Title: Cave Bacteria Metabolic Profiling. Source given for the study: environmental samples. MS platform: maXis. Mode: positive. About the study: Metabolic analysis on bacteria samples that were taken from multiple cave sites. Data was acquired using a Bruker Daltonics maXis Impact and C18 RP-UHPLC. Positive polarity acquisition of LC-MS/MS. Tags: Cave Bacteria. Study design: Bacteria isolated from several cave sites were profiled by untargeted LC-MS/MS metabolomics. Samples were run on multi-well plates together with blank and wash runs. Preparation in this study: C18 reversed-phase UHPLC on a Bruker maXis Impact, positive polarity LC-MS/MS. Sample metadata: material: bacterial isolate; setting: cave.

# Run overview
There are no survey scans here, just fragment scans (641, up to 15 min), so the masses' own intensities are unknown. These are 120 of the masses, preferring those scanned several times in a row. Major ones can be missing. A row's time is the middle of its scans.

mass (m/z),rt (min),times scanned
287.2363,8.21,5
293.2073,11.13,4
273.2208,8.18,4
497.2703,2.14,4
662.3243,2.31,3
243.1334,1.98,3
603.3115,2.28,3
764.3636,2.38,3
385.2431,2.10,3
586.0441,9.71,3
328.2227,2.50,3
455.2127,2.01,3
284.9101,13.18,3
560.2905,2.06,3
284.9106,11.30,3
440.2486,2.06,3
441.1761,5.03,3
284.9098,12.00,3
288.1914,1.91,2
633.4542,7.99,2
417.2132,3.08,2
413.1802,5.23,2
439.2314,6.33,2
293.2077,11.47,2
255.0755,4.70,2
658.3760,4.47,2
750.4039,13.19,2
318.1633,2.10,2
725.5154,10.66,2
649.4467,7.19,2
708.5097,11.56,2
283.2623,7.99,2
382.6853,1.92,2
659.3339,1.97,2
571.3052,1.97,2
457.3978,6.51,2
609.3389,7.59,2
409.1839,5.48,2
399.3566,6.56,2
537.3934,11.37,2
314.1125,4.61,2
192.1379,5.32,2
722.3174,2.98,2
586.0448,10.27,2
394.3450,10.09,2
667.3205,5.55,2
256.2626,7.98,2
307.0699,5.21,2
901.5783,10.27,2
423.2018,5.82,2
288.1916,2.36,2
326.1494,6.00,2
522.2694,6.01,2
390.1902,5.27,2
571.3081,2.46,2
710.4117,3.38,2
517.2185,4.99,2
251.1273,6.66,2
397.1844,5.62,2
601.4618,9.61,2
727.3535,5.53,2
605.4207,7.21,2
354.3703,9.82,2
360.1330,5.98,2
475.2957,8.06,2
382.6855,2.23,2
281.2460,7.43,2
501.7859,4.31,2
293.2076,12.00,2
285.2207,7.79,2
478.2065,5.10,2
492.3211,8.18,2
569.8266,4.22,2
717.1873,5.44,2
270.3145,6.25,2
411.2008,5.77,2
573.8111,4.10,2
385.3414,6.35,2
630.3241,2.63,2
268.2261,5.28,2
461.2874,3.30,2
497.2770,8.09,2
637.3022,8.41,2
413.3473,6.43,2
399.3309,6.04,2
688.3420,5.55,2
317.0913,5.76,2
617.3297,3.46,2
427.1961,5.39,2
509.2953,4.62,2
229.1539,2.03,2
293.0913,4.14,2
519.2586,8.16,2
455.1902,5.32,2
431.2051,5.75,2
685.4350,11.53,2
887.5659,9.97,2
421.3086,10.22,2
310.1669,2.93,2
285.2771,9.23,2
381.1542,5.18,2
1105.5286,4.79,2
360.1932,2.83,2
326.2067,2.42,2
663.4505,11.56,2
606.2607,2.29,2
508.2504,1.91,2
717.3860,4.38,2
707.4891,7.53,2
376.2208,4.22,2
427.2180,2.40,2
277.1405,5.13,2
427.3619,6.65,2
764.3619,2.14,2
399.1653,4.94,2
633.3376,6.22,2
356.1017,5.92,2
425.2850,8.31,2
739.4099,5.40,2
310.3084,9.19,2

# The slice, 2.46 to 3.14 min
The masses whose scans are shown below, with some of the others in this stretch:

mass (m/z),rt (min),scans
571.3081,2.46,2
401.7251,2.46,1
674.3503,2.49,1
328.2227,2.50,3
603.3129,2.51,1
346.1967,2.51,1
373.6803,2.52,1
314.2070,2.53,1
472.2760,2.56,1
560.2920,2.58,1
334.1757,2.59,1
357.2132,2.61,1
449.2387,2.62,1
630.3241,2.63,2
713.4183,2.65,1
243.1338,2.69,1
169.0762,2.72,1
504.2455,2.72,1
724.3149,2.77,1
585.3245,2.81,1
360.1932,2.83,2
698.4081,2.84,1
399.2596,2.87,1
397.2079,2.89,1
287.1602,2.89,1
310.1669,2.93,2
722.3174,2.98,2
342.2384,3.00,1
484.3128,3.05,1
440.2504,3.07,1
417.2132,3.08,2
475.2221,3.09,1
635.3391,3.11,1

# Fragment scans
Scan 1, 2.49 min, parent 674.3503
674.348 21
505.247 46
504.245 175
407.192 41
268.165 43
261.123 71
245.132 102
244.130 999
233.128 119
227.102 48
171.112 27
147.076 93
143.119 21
Tentatively CC(N)C(=O)NC(C(=O)N1CCCC1C(=O)NC(Cc1ccc(O)cc1)C(=O)N1CCCC1C(=O)NC(CCC(N)=O)C(=O)O)C(C)C or a related isomer (C32H47N7O9, [M+H]+).
Fragment ions: 147.076 C5H11N2O3+ | 233.128 C13H17N2O2+ | 261.123 C14H17N2O3+ | 268.165 C13H22N3O3+

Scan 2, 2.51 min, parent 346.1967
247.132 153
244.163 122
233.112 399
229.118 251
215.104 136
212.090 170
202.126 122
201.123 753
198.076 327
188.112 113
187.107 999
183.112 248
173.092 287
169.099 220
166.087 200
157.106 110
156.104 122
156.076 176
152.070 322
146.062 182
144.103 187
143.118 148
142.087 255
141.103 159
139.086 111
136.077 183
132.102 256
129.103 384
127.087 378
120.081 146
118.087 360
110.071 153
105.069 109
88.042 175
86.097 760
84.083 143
Tentatively Leu-Asp-Val, CC(C)CC(N)C(=O)NC(CC(=O)O)C(=O)NC(C(=O)O)C(C)C or a related isomer (C15H27N3O6, [M+H]+).
Fragment ions: 84.083 C5H10N+ | 86.097 C5H12N+ | 105.069 C8H9+ | 110.071 C5H8N3+ | 118.087 C5H12NO2+ | 120.081 C8H10N+ | 127.087 C6H11N2O+ | 129.103 C6H13N2O+ | 132.102 C6H14NO2+ | 136.077 C8H10NO+ | 139.086 C7H11N2O+ | 141.103 C7H13N2O+ | 142.087 C7H12NO2+ | 143.118 C7H15N2O+ | 144.103 C7H14NO2+ | 152.070 C8H10NO2+ | 156.076 C6H10N3O2+ | 166.087 C9H12NO2+ | 169.099 C8H13N2O2+ | 173.092 C7H13N2O3+ | 183.112 C9H15N2O2+ | 187.107 C8H15N2O3+ | 198.076 C9H12NO4+ | 201.123 C9H17N2O3+ | 215.104 C9H15N2O4+ | 229.118 C10H17N2O4+ | 233.112 C9H17N2O5+ | 244.163 C11H22N3O3+

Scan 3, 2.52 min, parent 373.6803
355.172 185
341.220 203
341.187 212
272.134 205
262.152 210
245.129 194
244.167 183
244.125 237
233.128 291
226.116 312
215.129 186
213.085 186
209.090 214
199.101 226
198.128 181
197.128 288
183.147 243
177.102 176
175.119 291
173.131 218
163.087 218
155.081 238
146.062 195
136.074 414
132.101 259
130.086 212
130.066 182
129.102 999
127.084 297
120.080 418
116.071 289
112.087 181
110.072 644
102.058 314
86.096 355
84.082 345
Low-mass fragments fit 116.071 C5H10NO2+, 86.096 C5H12N+, 84.082 C5H10N+. No confident formula. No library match.

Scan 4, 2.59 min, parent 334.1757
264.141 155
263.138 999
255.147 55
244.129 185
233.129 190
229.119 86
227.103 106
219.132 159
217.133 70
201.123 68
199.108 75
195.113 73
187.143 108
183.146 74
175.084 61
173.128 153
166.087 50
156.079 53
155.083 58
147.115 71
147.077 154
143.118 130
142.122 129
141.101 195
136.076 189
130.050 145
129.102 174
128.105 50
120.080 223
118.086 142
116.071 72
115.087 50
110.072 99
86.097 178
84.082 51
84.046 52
Tentatively Ala-Pro-Phe, CC(N)C(=O)N1CCCC1C(=O)NC(Cc1ccccc1)C(=O)O or a related isomer (C17H23N3O4, [M+H]+).
Fragment ions: 84.082 C5H10N+ | 86.097 C5H12N+ | 110.072 C5H8N3+ | 115.087 C5H11N2O+ | 116.071 C5H10NO2+ | 118.086 C5H12NO2+ | 120.080 C8H10N+ | 129.102 C6H13N2O+ | 130.050 C5H8NO3+ | 136.076 C8H10NO+ | 141.101 C7H13N2O+ | 142.122 C8H16NO+ | 143.118 C7H15N2O+ | 147.077 C5H11N2O3+ | 147.115 C11H15+ | 155.083 C7H11N2O2+ | 156.079 C11H10N+ | 166.087 C9H12NO2+ | 173.128 C8H17N2O2+ | 187.143 C9H19N2O2+ | 195.113 C10H15N2O2+ | 199.108 C9H15N2O3+ | 201.123 C9H17N2O3+ | 217.133 C13H17N2O+ | 219.132 C9H19N2O4+ | 227.103 C10H15N2O4+ | 229.119 C10H17N2O4+ | 233.129 C13H17N2O2+ | 244.129 C10H18N3O4+ | 263.138 C14H19N2O3+

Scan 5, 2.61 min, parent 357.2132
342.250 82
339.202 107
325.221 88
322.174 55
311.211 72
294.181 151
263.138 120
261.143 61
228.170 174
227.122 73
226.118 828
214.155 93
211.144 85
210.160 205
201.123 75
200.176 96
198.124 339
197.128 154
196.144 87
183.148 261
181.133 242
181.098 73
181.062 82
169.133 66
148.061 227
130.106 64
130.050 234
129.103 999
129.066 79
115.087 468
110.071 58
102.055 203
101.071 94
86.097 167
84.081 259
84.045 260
Ion C16H29N4O5+, likely [M+H]+ of C16H28N4O5; structure open.
Structure candidates for C16H28N4O5 [M+H]+, most likely first: Pro-Gln-Ile, CCC(C)C(NC(=O)C(CCC(N)=O)NC(=O)C1CCCN1)C(=O)O: 16% | not listed: 84%
Fragment ions: 84.045 C4H6NO+ | 84.081 C5H10N+ | 86.097 C5H12N+ | 101.071 C4H9N2O+ | 102.055 C4H8NO2+ | 110.071 C5H8N3+ | 115.087 C5H11N2O+ | 129.066 C5H9N2O2+ | 129.103 C6H13N2O+ | 130.050 C5H8NO3+ | 148.061 C5H10NO4+ | 169.133 C9H17N2O+ | 181.062 C8H9N2O3+ | 181.098 C9H13N2O2+ | 181.133 C10H17N2O+ | 183.148 C10H19N2O+ | 196.144 C10H18N3O+ | 197.128 C10H17N2O2+ | 198.124 C9H16N3O2+ | 200.176 C10H22N3O+ | 201.123 C9H17N2O3+ | 210.160 C11H20N3O+ | 211.144 C11H19N2O2+ | 214.155 C10H20N3O2+ | 226.118 C10H16N3O3+ | 228.170 C11H22N3O2+ | 261.143 C11H21N2O5+ | 294.181 C15H24N3O3+ | 311.211 C15H27N4O3+ | 322.174 C16H24N3O4+ | 339.202 C16H27N4O4+

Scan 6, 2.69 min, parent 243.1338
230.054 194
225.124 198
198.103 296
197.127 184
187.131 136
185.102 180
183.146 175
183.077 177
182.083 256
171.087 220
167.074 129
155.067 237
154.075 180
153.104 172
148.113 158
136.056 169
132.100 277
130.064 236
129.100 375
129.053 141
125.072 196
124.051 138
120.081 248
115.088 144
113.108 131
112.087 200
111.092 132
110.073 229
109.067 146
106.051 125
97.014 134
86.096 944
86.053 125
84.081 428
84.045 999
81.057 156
Ion formula probably C11H19N2O4+. Class: Carboxylic acids and derivatives.
Fragment ions: 84.045 C4H6NO+ | 84.081 C5H10N+ | 86.096 C5H12N+ | 106.051 C3H8NO3+ | 111.092 C6H11N2+ | 113.108 C6H13N2+ | 115.088 C5H11N2O+ | 120.081 C8H10N+ | 125.072 C6H9N2O+ | 129.053 C6H9O3+ | 130.064 C9H8N+ | 132.100 C6H14NO2+ | 148.113 C10H14N+ | 153.104 C8H13N2O+ | 182.083 C9H12NO3+ | 183.077 C8H11N2O3+ | 187.131 C10H19O3+ | 197.127 C10H17N2O2+ | 225.124 C11H17N2O3+

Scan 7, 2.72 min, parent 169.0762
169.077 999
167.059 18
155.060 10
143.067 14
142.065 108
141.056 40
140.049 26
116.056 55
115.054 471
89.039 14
[M+H]+ of C11H8N2; best candidate, uncertain: Norharman, c1ccc2c(c1)[nH]c1cnccc12. Class: Indoles and derivatives.
Structure candidates for C11H8N2 [M+H]+, most likely first: Norharman, c1ccc2c(c1)[nH]c1cnccc12: 58% | 5-Carboline, c1ccc2c(c1)[nH]c1ccncc12: 5% | not listed: 37%
Fragment ions: 115.054 C9H7+ | 140.049 C10H6N+ | 142.065 C10H8N+ | 169.077 precursor

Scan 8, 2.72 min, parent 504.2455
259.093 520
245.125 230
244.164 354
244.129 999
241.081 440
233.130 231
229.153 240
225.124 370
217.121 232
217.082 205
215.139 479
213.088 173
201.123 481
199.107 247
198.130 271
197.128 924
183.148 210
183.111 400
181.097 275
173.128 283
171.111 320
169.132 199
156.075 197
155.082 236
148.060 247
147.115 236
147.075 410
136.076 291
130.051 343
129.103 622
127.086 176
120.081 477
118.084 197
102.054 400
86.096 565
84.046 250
Low-mass fragments fit 147.075 C5H11N2O3+, 102.054 C4H8NO2+, 86.096 C5H12N+, 84.046 C4H6NO+. No confident formula. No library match.

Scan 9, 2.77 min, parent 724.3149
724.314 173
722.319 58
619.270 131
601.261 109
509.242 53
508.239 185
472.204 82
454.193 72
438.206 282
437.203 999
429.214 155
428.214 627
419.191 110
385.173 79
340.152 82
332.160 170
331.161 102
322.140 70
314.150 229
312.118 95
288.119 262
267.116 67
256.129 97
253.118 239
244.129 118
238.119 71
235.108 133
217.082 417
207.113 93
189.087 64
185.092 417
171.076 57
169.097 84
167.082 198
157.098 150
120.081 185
Ion C31H46N7O13+, likely [M+H]+ of C31H45N7O13; structure open. Class: Polypeptides.
Structure candidates for C31H45N7O13 [M+H]+, most likely first: CC(NC(=O)C(CCC(=O)O)NC(=O)C(N)CO)C(=O)N1CCCC1C(=O)NC(CO)C(=O)NC(Cc1ccccc1)C(=O)NC(CO)C(=O)O (in silico): 16% | CC(NC(=O)C(CO)NC(=O)C(N)CCC(=O)O)C(=O)N1CCCC1C(=O)NC(CO)C(=O)NC(Cc1ccccc1)C(=O)NC(CO)C(=O)O (in silico): 4% | not listed: 80%
Fragment ions: 120.081 C8H10N+ | 157.098 C7H13N2O2+ | 167.082 C8H11N2O2+ | 169.097 C8H13N2O2+ | 171.076 C7H11N2O3+ | 185.092 C8H13N2O3+ | 207.113 C11H15N2O2+ | 235.108 C12H15N2O3+ | 238.119 C11H16N3O3+ | 619.270 C28H39N6O10+ | 724.314 precursor

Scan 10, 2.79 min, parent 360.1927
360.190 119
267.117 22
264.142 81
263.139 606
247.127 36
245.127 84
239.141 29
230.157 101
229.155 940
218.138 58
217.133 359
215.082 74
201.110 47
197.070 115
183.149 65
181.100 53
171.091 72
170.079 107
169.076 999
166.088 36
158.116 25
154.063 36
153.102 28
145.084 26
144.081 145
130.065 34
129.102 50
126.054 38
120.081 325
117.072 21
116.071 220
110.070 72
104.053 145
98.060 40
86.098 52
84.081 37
Tentatively Pro-Phe-Pro, O=C(NC(Cc1ccccc1)C(=O)N1CCCC1C(=O)O)C1CCCN1 or a related isomer (C19H25N3O4, [M+H]+). This scan alone may not settle the call.
Structure candidates for C19H25N3O4 [M+H]+, most likely first: Pro-Phe-Pro, O=C(NC(Cc1ccccc1)C(=O)N1CCCC1C(=O)O)C1CCCN1: 36% | not listed: 64%
Fragment ions: 86.098 C5H12N+ | 110.070 C5H8N3+ | 116.071 C5H10NO2+ | 120.081 C8H10N+ | 129.102 C6H13N2O+ | 144.081 C10H10N+ | 169.076 C11H9N2+ | 171.091 C11H11N2+ | 181.100 C14H13+ | 183.149 C10H19N2O+ | 197.070 C12H9N2O+ | 215.082 C12H11N2O2+ | 217.133 C13H17N2O+ | 229.155 C11H21N2O3+ | 245.127 C14H17N2O2+ | 263.139 C14H19N2O3+ | 360.190 precursor

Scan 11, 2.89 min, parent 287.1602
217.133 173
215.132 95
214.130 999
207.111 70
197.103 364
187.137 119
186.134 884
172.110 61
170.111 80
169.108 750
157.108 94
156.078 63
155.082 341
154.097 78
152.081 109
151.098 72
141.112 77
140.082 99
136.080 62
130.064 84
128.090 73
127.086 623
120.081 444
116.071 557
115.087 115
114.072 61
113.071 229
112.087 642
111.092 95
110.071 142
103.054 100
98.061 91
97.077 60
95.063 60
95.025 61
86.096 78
Low-mass fragments fit 116.071 C5H10NO2+, 115.087 C5H11N2O+, 97.077 C5H9N2+, 86.096 C5H12N+. Candidate ion formulas, none certain: C13H23N2O5+ 0.36. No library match.

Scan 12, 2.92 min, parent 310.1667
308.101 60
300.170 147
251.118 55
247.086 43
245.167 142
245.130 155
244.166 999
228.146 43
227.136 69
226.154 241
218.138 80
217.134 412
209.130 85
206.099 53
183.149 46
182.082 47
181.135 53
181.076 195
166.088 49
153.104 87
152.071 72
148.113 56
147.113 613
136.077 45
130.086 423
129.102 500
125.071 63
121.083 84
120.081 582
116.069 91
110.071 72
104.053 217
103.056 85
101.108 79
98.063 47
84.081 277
Low-mass fragments fit 153.104 C8H13N2O+, 116.069 C5H10NO2+, 101.108 C5H13N2+, 84.081 C5H10N+. No confident formula. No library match.

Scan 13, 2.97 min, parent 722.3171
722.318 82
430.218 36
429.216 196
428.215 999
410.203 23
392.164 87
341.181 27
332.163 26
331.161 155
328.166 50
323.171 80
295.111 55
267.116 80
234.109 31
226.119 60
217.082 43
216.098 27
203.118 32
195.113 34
Ion C32H48N7O10S+, likely [M+H]+ of C32H47N7O10S; structure open.
Structure candidates for C32H47N7O10S [M+H]+, most likely first: CS(=O)CCC(N)C(=O)NC(Cc1ccccc1)C(=O)N1CCCC1C(=O)N1CCCC1C(=O)NC(CCC(N)=O)C(=O)NC(CO)C(=O)O (in silico): 20% | not listed: 80%
Fragment ions: 226.119 C10H16N3O3+ | 722.318 precursor

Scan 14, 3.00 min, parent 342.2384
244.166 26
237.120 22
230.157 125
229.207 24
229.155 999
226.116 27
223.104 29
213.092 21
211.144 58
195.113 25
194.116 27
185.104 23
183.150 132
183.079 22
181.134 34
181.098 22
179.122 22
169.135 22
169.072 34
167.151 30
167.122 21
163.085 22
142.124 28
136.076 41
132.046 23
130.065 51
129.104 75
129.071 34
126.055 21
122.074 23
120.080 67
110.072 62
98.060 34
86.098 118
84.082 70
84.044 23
[M+H]+ of C17H31N3O4; probably diprotin A, CCC(C)C(N)C(=O)N1CCCC1C(=O)NC(C(=O)O)C(C)CC or a near isomer.
Structure candidates for C17H31N3O4 [M+H]+, most likely first: diprotin A, CCC(C)C(N)C(=O)N1CCCC1C(=O)NC(C(=O)O)C(C)CC: 20% | Leu-Pro-Ile, CCC(C)C(NC(=O)C1CCCN1C(=O)C(N)CC(C)C)C(=O)O: 3% | not listed: 77%
Fragment ions: 84.082 C5H10N+ | 86.098 C5H12N+ | 110.072 C5H8N3+ | 120.080 C8H10N+ | 129.104 C6H13N2O+ | 130.065 C9H8N+ | 136.076 C8H10NO+ | 183.150 C10H19N2O+ | 211.144 C11H19N2O2+ | 229.155 C11H21N2O3+

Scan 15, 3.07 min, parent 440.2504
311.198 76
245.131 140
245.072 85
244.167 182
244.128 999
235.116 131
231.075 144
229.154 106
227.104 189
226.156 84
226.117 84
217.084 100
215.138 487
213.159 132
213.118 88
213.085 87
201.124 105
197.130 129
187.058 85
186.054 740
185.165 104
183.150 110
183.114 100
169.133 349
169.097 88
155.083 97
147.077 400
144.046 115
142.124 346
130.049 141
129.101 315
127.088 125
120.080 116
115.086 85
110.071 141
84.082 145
Ion C20H34N5O6+, likely [M+H]+ of C20H33N5O6; structure open. This scan alone may not settle the call.
Fragment ions: 84.082 C5H10N+ | 110.071 C5H8N3+ | 115.086 C5H11N2O+ | 120.080 C8H10N+ | 127.088 C6H11N2O+ | 129.101 C6H13N2O+ | 130.049 C5H8NO3+ | 142.124 C8H16NO+ | 144.046 C9H6NO+ | 147.077 C5H11N2O3+ | 155.083 C7H11N2O2+ | 169.097 C8H13N2O2+ | 169.133 C9H17N2O+ | 183.114 C9H15N2O2+ | 183.150 C10H19N2O+ | 185.165 C10H21N2O+ | 186.054 C11H8NO2+ | 197.130 C10H17N2O2+ | 201.124 C9H17N2O3+ | 213.118 C5H17N4O5+ | 215.138 C10H19N2O3+ | 226.156 C11H20N3O2+ | 229.154 C11H21N2O3+ | 235.116 C10H19O6+ | 244.128 C10H18N3O4+ | 244.167 C11H22N3O3+ | 311.198 C16H27N2O4+

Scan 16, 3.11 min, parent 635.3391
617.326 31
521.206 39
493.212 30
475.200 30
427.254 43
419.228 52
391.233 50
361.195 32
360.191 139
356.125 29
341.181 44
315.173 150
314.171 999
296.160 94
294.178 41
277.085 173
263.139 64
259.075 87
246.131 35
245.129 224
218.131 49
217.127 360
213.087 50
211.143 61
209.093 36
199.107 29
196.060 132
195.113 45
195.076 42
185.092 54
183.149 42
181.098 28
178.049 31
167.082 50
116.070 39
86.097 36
Ion C30H47N6O9+, likely [M+H]+ of C30H46N6O9; structure open.
Structure candidates for C30H46N6O9 [M+H]+, most likely first: CC(C)CC(NC(=O)C1CCCN1C(=O)C1CCC(=O)N1)C(=O)N1CCCC1C(=O)N1CCCC1C(=O)NC(C(=O)O)C(C)O (in silico): 10% | CCC(C)C(NC(=O)C1CCCN1C(=O)C1CCC(=O)N1)C(=O)N1CCCC1C(=O)N1CCCC1C(=O)NC(C(=O)O)C(C)O (in silico): 3% | not listed: 87%
Fragment ions: 167.082 C8H11N2O2+ | 183.149 C10H19N2O+ | 185.092 C8H13N2O3+ | 195.076 C9H11N2O3+ | 195.113 C10H15N2O2+ | 211.143 C11H19N2O2+ | 245.129 C14H17N2O2+ | 263.139 C14H19N2O3+ | 314.171 C14H24N3O5+

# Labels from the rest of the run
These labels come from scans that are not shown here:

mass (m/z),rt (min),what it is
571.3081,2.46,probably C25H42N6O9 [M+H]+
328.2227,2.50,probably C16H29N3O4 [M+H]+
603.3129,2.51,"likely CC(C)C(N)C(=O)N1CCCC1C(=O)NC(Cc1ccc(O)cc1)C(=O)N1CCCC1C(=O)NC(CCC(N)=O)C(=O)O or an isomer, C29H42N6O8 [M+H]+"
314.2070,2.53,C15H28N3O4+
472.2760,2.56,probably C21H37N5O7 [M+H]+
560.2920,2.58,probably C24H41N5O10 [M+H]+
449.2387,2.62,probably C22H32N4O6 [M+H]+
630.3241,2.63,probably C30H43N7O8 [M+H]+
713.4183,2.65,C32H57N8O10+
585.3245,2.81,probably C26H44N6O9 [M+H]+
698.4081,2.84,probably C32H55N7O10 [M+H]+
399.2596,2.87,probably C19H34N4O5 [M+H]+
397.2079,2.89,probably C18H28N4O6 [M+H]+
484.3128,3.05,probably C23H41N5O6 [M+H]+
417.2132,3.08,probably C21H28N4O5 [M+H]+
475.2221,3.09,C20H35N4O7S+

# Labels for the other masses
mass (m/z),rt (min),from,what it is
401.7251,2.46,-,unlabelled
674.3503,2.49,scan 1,"tentatively CC(N)C(=O)NC(C(=O)N1CCCC1C(=O)NC(Cc1ccc(O)cc1)C(=O)N1CCCC1C(=O)NC(CCC(N)=O)C(=O)O)C(C)C or an isomer, C32H47N7O9 [M+H]+"
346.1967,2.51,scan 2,"tentatively Leu-Asp-Val or an isomer, C15H27N3O6 [M+H]+"
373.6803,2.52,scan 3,unlabelled
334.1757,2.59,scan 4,"tentatively Ala-Pro-Phe or an isomer, C17H23N3O4 [M+H]+"
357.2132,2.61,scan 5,probably C16H28N4O5 [M+H]+
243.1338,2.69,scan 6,tentatively C11H19N2O4+
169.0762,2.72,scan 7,"tentatively Norharman, C11H8N2 [M+H]+"
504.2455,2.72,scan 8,unlabelled
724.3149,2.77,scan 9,probably C31H45N7O13 [M+H]+
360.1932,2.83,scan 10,"tentatively Pro-Phe-Pro or an isomer, C19H25N3O4 [M+H]+"
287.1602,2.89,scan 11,unlabelled
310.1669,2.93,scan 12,unlabelled
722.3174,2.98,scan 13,probably C32H47N7O10S [M+H]+
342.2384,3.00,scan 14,"likely diprotin A or an isomer, C17H31N3O4 [M+H]+"
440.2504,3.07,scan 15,probably C20H33N5O6 [M+H]+
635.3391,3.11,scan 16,probably C30H46N6O9 [M+H]+